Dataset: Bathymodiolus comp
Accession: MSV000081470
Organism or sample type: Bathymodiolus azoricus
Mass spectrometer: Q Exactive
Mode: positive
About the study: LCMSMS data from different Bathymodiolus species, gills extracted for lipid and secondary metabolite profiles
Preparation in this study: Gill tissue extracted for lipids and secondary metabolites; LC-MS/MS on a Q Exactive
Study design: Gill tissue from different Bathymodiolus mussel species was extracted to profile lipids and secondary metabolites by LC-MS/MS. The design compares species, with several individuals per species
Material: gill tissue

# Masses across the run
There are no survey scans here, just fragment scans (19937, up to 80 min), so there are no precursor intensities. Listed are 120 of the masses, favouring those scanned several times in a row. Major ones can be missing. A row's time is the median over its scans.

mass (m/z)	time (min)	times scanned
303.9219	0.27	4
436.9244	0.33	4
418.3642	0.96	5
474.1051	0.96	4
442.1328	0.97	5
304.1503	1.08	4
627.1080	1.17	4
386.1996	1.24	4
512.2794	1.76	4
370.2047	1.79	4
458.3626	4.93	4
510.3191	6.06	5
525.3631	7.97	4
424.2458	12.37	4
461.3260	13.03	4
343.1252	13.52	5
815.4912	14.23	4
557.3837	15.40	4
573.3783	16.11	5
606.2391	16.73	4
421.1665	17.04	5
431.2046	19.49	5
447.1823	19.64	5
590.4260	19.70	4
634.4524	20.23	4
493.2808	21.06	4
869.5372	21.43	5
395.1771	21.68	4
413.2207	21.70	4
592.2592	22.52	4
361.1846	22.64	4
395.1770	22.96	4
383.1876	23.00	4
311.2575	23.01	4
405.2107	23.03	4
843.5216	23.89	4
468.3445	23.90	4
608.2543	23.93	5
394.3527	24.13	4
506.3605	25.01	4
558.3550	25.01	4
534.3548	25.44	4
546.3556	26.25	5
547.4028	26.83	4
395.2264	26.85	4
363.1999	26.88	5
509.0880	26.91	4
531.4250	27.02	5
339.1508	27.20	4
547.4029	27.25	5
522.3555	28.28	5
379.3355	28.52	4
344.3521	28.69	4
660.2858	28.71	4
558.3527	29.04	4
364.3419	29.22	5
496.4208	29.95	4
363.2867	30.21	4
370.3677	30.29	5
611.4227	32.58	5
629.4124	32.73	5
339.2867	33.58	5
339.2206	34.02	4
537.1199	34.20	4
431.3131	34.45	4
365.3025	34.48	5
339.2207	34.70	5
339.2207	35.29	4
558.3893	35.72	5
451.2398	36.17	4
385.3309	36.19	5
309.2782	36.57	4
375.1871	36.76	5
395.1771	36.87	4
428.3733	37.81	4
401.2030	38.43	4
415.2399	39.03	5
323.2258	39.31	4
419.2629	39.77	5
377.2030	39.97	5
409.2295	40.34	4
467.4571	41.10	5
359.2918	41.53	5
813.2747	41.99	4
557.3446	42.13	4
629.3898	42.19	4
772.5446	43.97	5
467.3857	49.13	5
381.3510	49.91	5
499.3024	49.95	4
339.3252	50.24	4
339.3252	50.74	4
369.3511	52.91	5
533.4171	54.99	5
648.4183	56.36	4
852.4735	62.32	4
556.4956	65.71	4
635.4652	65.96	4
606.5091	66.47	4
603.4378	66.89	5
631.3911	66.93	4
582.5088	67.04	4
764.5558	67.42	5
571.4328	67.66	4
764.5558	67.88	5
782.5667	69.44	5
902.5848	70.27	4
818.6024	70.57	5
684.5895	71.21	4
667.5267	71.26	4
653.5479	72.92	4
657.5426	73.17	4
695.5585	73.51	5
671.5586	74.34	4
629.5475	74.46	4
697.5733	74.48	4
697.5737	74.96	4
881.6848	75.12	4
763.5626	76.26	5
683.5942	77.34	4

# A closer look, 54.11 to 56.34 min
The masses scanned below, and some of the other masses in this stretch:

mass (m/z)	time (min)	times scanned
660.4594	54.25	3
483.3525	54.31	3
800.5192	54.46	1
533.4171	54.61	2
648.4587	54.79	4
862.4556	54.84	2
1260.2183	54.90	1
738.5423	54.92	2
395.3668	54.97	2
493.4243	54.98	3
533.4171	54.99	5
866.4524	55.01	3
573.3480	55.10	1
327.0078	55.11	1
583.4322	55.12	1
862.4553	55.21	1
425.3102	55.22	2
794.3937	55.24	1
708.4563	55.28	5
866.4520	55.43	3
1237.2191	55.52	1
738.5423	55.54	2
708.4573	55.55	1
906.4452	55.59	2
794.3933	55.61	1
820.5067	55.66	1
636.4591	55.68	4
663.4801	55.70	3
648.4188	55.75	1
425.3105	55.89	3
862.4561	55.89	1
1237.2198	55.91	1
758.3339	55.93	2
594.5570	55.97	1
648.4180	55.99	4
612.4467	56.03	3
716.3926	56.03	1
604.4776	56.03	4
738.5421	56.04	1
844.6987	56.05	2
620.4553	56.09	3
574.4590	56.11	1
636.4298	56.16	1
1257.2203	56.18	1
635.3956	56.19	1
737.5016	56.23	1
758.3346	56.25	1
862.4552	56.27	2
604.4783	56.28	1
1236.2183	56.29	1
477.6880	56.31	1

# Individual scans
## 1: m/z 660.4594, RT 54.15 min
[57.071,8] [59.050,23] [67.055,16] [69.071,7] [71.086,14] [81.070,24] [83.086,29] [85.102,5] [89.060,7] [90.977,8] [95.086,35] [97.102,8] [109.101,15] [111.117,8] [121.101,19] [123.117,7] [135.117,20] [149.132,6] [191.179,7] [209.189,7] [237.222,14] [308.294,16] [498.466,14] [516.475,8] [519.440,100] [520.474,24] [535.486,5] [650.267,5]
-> PE 30:2, C35H66NO8P, [M+H]+; phosphatidylethanolamine by its class-specific fragments.
Fragment ions:
57.071 C4H9+
59.050 C3H7O+
67.055 C5H7+
69.071 C5H9+
71.086 C5H11+
81.070 C6H9+
83.086 C6H11+
85.102 C6H13+
95.086 C7H11+
97.102 C7H13+
109.101 C8H13+
111.117 C8H15+
121.101 C9H13+
123.117 C9H15+
135.117 C10H15+
149.132 C11H17+
191.179 C14H23+
237.222 C16H29O+
519.440 C33H59O4+ (C2H8NO4P lost)
520.474 C33H62NO3+ (C2H5O5P lost)

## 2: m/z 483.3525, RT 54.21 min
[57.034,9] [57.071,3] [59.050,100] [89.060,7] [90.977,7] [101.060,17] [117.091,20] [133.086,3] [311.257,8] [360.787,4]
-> Formula C24H50O9, ion [M+H]+. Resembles PPG (8) (CC(O)COC(C)COC(C)COC(C)COC(C)COC(C)COC(C)COC(C)CO) but not peak for peak; possibly an isomer.
Fragment ions:
57.034 C3H5O+
59.050 C3H7O+
117.091 C6H13O2+

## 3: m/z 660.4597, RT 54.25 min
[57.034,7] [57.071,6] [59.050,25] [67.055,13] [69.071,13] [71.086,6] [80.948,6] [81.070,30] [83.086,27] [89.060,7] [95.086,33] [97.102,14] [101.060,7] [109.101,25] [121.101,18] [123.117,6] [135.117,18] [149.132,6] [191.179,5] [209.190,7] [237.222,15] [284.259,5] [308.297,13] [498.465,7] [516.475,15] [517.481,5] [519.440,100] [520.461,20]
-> Lipid: PE 30:2 (C35H66NO8P, [M+H]+).
Fragment ions:
57.034 C3H5O+
57.071 C4H9+
59.050 C3H7O+
67.055 C5H7+
69.071 C5H9+
71.086 C5H11+
81.070 C6H9+
83.086 C6H11+
95.086 C7H11+
97.102 C7H13+
101.060 C5H9O2+
109.101 C8H13+
121.101 C9H13+
123.117 C9H15+
135.117 C10H15+
191.179 C14H23+
209.190 C14H25O+
237.222 C16H29O+
284.259 C17H34NO2+
308.297 C20H38NO+

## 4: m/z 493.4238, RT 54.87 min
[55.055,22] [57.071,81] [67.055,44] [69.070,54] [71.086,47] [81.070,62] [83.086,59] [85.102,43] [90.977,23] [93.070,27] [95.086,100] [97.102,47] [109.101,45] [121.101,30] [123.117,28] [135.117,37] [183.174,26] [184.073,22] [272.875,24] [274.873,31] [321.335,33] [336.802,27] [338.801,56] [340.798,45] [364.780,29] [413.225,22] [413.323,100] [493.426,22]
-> Ion formula C31H57O4+; adduct and structure open.
Fragment ions:
55.055 C4H7+
57.071 C4H9+
67.055 C5H7+
69.070 C5H9+
71.086 C5H11+
81.070 C6H9+
83.086 C6H11+
85.102 C6H13+
93.070 C7H9+
95.086 C7H11+
97.102 C7H13+
109.101 C8H13+
121.101 C9H13+
123.117 C9H15+
135.117 C10H15+
183.174 C12H23O+
493.426 C31H57O4+ precursor

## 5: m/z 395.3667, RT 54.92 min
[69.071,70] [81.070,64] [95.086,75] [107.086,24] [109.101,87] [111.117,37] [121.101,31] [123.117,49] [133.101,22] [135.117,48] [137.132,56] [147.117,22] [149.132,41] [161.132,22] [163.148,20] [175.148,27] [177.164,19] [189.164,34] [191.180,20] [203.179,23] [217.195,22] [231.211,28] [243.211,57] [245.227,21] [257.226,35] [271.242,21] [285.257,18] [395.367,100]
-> Ion formula C29H47+; adduct and structure open. Class: Steroids and steroid derivatives.
Fragment ions:
69.071 C5H9+
81.070 C6H9+
95.086 C7H11+
107.086 C8H11+
109.101 C8H13+
111.117 C8H15+
121.101 C9H13+
123.117 C9H15+
133.101 C10H13+
135.117 C10H15+
137.132 C10H17+
147.117 C11H15+
149.132 C11H17+
161.132 C12H17+
163.148 C12H19+
175.148 C13H19+
177.164 C13H21+
189.164 C14H21+
191.180 C14H23+
203.179 C15H23+ (C14H24 lost)
217.195 C16H25+ (C13H22 lost)
231.211 C17H27+ (C12H20 lost)
243.211 C18H27+ (C11H20 lost)
245.227 C18H29+ (C11H18 lost)
271.242 C20H31+ (C9H16 lost)
395.367 C29H47+ precursor

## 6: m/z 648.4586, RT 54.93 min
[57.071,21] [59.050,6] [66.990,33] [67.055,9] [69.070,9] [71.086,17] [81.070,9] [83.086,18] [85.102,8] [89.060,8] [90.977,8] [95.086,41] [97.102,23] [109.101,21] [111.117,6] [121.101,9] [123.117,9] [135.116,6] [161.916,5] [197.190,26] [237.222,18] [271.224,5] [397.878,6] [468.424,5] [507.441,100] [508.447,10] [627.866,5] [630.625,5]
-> phosphatidylethanolamine; PE 29:1; C34H66NO8P; [M+H]+.
Fragment ions:
57.071 C4H9+
59.050 C3H7O+
67.055 C5H7+
69.070 C5H9+
71.086 C5H11+
81.070 C6H9+
83.086 C6H11+
85.102 C6H13+
95.086 C7H11+
97.102 C7H13+
109.101 C8H13+
111.117 C8H15+
121.101 C9H13+
123.117 C9H15+
197.190 C13H25O+
237.222 C16H29O+
507.441 C32H59O4+ (C2H8NO4P lost)

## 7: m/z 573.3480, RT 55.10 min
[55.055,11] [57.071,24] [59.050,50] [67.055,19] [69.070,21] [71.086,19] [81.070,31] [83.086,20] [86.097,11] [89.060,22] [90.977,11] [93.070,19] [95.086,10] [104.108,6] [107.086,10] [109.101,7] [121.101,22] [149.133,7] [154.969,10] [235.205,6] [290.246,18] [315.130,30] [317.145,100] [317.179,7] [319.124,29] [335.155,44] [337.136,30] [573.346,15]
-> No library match. No formula scored well. Fragments with one fitting formula: 149.133 C11H17+, 121.101 C9H13+, 109.101 C8H13+, 107.086 C8H11+, 104.108 C5H14NO+, 95.086 C7H11+, 93.070 C7H9+, 89.060 C4H9O2+, 86.097 C5H12N+, 83.086 C6H11+, 81.070 C6H9+, 71.086 C5H11+, 69.070 C5H9+, 67.055 C5H7+, 59.050 C3H7O+, 57.071 C4H9+, 55.055 C4H7+.

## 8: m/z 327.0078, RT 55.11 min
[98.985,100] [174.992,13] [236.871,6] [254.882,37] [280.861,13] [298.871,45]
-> Tentative composition C9H19Cl3O4P+. Class: Organic phosphoric acids and derivatives.
Possible structures for C9H18Cl3O4P [M+H]+ (probability):
Tris(1-chloro-2-propyl)phosphate, CC(CCl)OP(=O)(OC(C)CCl)OC(C)CCl, p=22%
something else, p=78%

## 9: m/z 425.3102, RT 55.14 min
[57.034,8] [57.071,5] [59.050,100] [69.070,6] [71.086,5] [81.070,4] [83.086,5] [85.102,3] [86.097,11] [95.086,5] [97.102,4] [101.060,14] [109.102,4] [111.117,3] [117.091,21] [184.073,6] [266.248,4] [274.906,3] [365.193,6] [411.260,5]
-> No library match. No formula scored well. Fragments with one fitting formula: 117.091 C6H13O2+, 101.060 C5H9O2+, 86.097 C5H12N+, 83.086 C6H11+, 69.070 C5H9+, 59.050 C3H7O+, 57.071 C4H9+, 57.034 C3H5O+.

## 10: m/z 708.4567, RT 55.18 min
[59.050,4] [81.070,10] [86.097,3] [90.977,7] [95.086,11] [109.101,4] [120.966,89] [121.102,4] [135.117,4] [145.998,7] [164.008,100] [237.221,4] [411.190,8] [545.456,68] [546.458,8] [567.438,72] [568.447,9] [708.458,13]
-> C37H68NNaO8P+; most likely C37H68NO8P as [M+Na]+. No structure assigned. Class: Glycerophospholipids.
Fragment ions:
81.070 C6H9+
95.086 C7H11+
145.998 C2H6NNaO3P+
164.008 C2H8NNaO4P+
237.221 C16H29O+
567.438 C35H60NaO4+ (C2H8NO4P lost)
568.447 C31H64NNaO4P+ (C6H4O4 lost)
708.458 C37H68NNaO8P+ precursor

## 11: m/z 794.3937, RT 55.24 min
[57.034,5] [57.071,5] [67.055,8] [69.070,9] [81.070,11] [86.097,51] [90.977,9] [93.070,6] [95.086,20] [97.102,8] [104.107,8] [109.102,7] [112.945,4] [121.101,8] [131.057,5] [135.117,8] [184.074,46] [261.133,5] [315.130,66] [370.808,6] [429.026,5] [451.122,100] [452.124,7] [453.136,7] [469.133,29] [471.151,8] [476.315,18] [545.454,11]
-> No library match. No formula scored well. Fragments with one fitting formula: 121.101 C9H13+, 109.102 C8H13+, 104.107 C5H14NO+, 97.102 C7H13+, 95.086 C7H11+, 93.070 C7H9+, 86.097 C5H12N+, 81.070 C6H9+, 69.070 C5H9+, 67.055 C5H7+, 57.034 C3H5O+.

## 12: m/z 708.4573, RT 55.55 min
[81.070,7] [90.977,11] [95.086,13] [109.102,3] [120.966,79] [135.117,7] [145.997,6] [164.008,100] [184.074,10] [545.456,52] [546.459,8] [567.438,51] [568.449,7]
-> Ion formula C37H68NNaO8P+; adduct and structure open. Class: Glycerophospholipids.
Fragment ions:
81.070 C6H9+
95.086 C7H11+
135.117 C10H15+
145.997 C2H6NNaO3P+
164.008 C2H8NNaO4P+
567.438 C35H60NaO4+ (C2H8NO4P lost)

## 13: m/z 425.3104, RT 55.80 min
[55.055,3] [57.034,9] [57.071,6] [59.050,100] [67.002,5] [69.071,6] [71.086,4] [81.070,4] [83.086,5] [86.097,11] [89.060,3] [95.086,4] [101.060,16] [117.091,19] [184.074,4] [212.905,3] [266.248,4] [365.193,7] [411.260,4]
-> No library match. No formula scored well. Fragments with one fitting formula: 117.091 C6H13O2+, 101.060 C5H9O2+, 86.097 C5H12N+, 69.071 C5H9+.

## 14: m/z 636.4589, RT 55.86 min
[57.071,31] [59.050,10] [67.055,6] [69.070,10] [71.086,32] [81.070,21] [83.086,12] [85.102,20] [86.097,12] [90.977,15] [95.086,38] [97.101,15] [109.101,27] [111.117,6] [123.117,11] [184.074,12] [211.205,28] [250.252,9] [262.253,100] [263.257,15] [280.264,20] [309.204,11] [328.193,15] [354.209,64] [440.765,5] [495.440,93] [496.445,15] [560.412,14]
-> Ion formula C33H67NO8P+; adduct and structure open. Class: Glycerophospholipids.
Fragment ions:
57.071 C4H9+
59.050 C3H7O+
67.055 C5H7+
69.070 C5H9+
71.086 C5H11+
81.070 C6H9+
83.086 C6H11+
85.102 C6H13+
86.097 C5H12N+
95.086 C7H11+
97.101 C7H13+
109.101 C8H13+
111.117 C8H15+
123.117 C9H15+
184.074 C5H15NO4P+
211.205 C14H27O+
262.253 C18H32N+
280.264 C18H34NO+
495.440 C31H59O4+ (C2H8NO4P lost)

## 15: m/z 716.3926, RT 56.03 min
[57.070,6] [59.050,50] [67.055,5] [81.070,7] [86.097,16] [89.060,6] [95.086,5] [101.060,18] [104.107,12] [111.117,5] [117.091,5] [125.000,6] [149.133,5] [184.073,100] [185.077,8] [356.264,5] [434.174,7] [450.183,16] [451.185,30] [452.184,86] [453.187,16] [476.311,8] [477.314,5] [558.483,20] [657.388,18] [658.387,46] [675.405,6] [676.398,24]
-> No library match. No formula scored well. Fragments with one fitting formula: 149.133 C11H17+, 111.117 C8H15+, 101.060 C5H9O2+, 89.060 C4H9O2+, 86.097 C5H12N+, 81.070 C6H9+, 59.050 C3H7O+, 57.070 C4H9+.

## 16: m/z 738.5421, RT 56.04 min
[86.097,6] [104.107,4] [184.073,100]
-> Level 3: PC O-34:5 | C42H76NO7P | [M+H]+.
Fragment ions:
86.097 C5H12N+
104.107 C5H14NO+
184.073 C5H15NO4P+

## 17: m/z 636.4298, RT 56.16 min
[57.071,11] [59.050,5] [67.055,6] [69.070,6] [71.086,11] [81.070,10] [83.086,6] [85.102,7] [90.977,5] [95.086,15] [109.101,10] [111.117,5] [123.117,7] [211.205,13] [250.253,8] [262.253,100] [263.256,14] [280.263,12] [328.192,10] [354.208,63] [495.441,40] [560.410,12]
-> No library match. No formula scored well. Fragments with one fitting formula: 123.117 C9H15+, 111.117 C8H15+, 109.101 C8H13+, 95.086 C7H11+, 85.102 C6H13+, 83.086 C6H11+, 81.070 C6H9+, 71.086 C5H11+, 69.070 C5H9+, 67.055 C5H7+.

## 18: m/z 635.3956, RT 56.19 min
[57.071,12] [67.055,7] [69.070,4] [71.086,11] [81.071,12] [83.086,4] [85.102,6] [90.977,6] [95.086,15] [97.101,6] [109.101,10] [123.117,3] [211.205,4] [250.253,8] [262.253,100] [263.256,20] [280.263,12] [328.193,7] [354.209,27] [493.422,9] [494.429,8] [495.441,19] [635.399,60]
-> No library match. No formula scored well. Fragments with one fitting formula: 109.101 C8H13+, 97.101 C7H13+, 95.086 C7H11+, 85.102 C6H13+, 81.071 C6H9+, 71.086 C5H11+, 67.055 C5H7+.

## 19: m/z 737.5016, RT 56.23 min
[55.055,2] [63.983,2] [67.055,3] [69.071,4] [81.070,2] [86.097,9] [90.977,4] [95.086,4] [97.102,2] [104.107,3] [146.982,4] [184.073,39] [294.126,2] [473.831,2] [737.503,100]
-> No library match. No formula scored well. Fragments with one fitting formula: 104.107 C5H14NO+, 95.086 C7H11+, 86.097 C5H12N+, 81.070 C6H9+, 69.071 C5H9+, 67.055 C5H7+, 55.055 C4H7+.

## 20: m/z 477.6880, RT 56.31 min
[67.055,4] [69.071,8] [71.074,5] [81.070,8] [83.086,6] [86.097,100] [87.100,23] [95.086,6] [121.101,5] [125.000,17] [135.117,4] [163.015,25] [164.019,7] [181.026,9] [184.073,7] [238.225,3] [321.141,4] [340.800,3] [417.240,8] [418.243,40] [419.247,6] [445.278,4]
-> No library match. No formula scored well. Fragments with one fitting formula: 121.101 C9H13+, 95.086 C7H11+, 86.097 C5H12N+, 83.086 C6H11+, 81.070 C6H9+, 69.071 C5H9+.

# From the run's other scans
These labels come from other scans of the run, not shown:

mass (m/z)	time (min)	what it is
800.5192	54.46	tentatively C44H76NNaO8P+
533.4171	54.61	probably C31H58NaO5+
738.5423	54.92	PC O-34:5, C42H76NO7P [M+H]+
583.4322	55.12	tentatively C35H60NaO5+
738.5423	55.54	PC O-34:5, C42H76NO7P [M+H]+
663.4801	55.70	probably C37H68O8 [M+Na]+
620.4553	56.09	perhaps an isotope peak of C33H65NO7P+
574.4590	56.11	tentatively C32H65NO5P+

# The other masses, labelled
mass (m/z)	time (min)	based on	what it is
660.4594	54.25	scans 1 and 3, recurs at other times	PE 30:2, C35H66NO8P [M+H]+ (perhaps background, or a peak's tail)
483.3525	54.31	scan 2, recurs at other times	tentatively PPG (8) or an isomer, C24H50O9 [M+H]+, usually a lab contaminant (perhaps background, or a peak's tail)
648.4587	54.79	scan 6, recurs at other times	PE 29:1, C34H66NO8P [M+H]+ (perhaps background, or a peak's tail)
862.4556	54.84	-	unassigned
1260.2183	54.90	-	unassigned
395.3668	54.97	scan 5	C29H47+
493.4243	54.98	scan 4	C31H57O4+
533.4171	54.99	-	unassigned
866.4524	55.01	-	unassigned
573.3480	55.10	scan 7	unassigned
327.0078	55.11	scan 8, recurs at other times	tentatively C9H19Cl3O4P+ (perhaps background, or a peak's tail)
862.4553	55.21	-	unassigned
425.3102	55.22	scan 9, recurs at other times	unassigned (perhaps background, or a peak's tail)
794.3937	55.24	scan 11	unassigned
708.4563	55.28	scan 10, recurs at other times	probably C37H68NO8P [M+Na]+ (perhaps background, or a peak's tail)
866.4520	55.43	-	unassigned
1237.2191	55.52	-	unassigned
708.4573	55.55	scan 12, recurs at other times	C37H68NNaO8P+ (perhaps background, or a peak's tail)
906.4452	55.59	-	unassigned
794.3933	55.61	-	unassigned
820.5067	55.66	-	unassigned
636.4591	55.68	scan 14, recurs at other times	C33H67NO8P+ (perhaps background, or a peak's tail)
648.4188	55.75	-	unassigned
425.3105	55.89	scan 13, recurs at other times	unassigned (perhaps background, or a peak's tail)
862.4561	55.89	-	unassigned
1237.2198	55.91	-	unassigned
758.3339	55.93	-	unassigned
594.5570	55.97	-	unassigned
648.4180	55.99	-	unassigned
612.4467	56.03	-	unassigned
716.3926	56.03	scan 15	unassigned
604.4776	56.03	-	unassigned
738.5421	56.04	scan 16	PC O-34:5, C42H76NO7P [M+H]+
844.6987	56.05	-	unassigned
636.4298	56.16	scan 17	unassigned
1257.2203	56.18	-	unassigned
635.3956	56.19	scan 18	unassigned
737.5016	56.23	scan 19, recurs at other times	unassigned (perhaps background, or a peak's tail)
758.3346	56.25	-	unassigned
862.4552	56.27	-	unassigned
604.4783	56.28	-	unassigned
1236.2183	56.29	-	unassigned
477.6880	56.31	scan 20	unassigned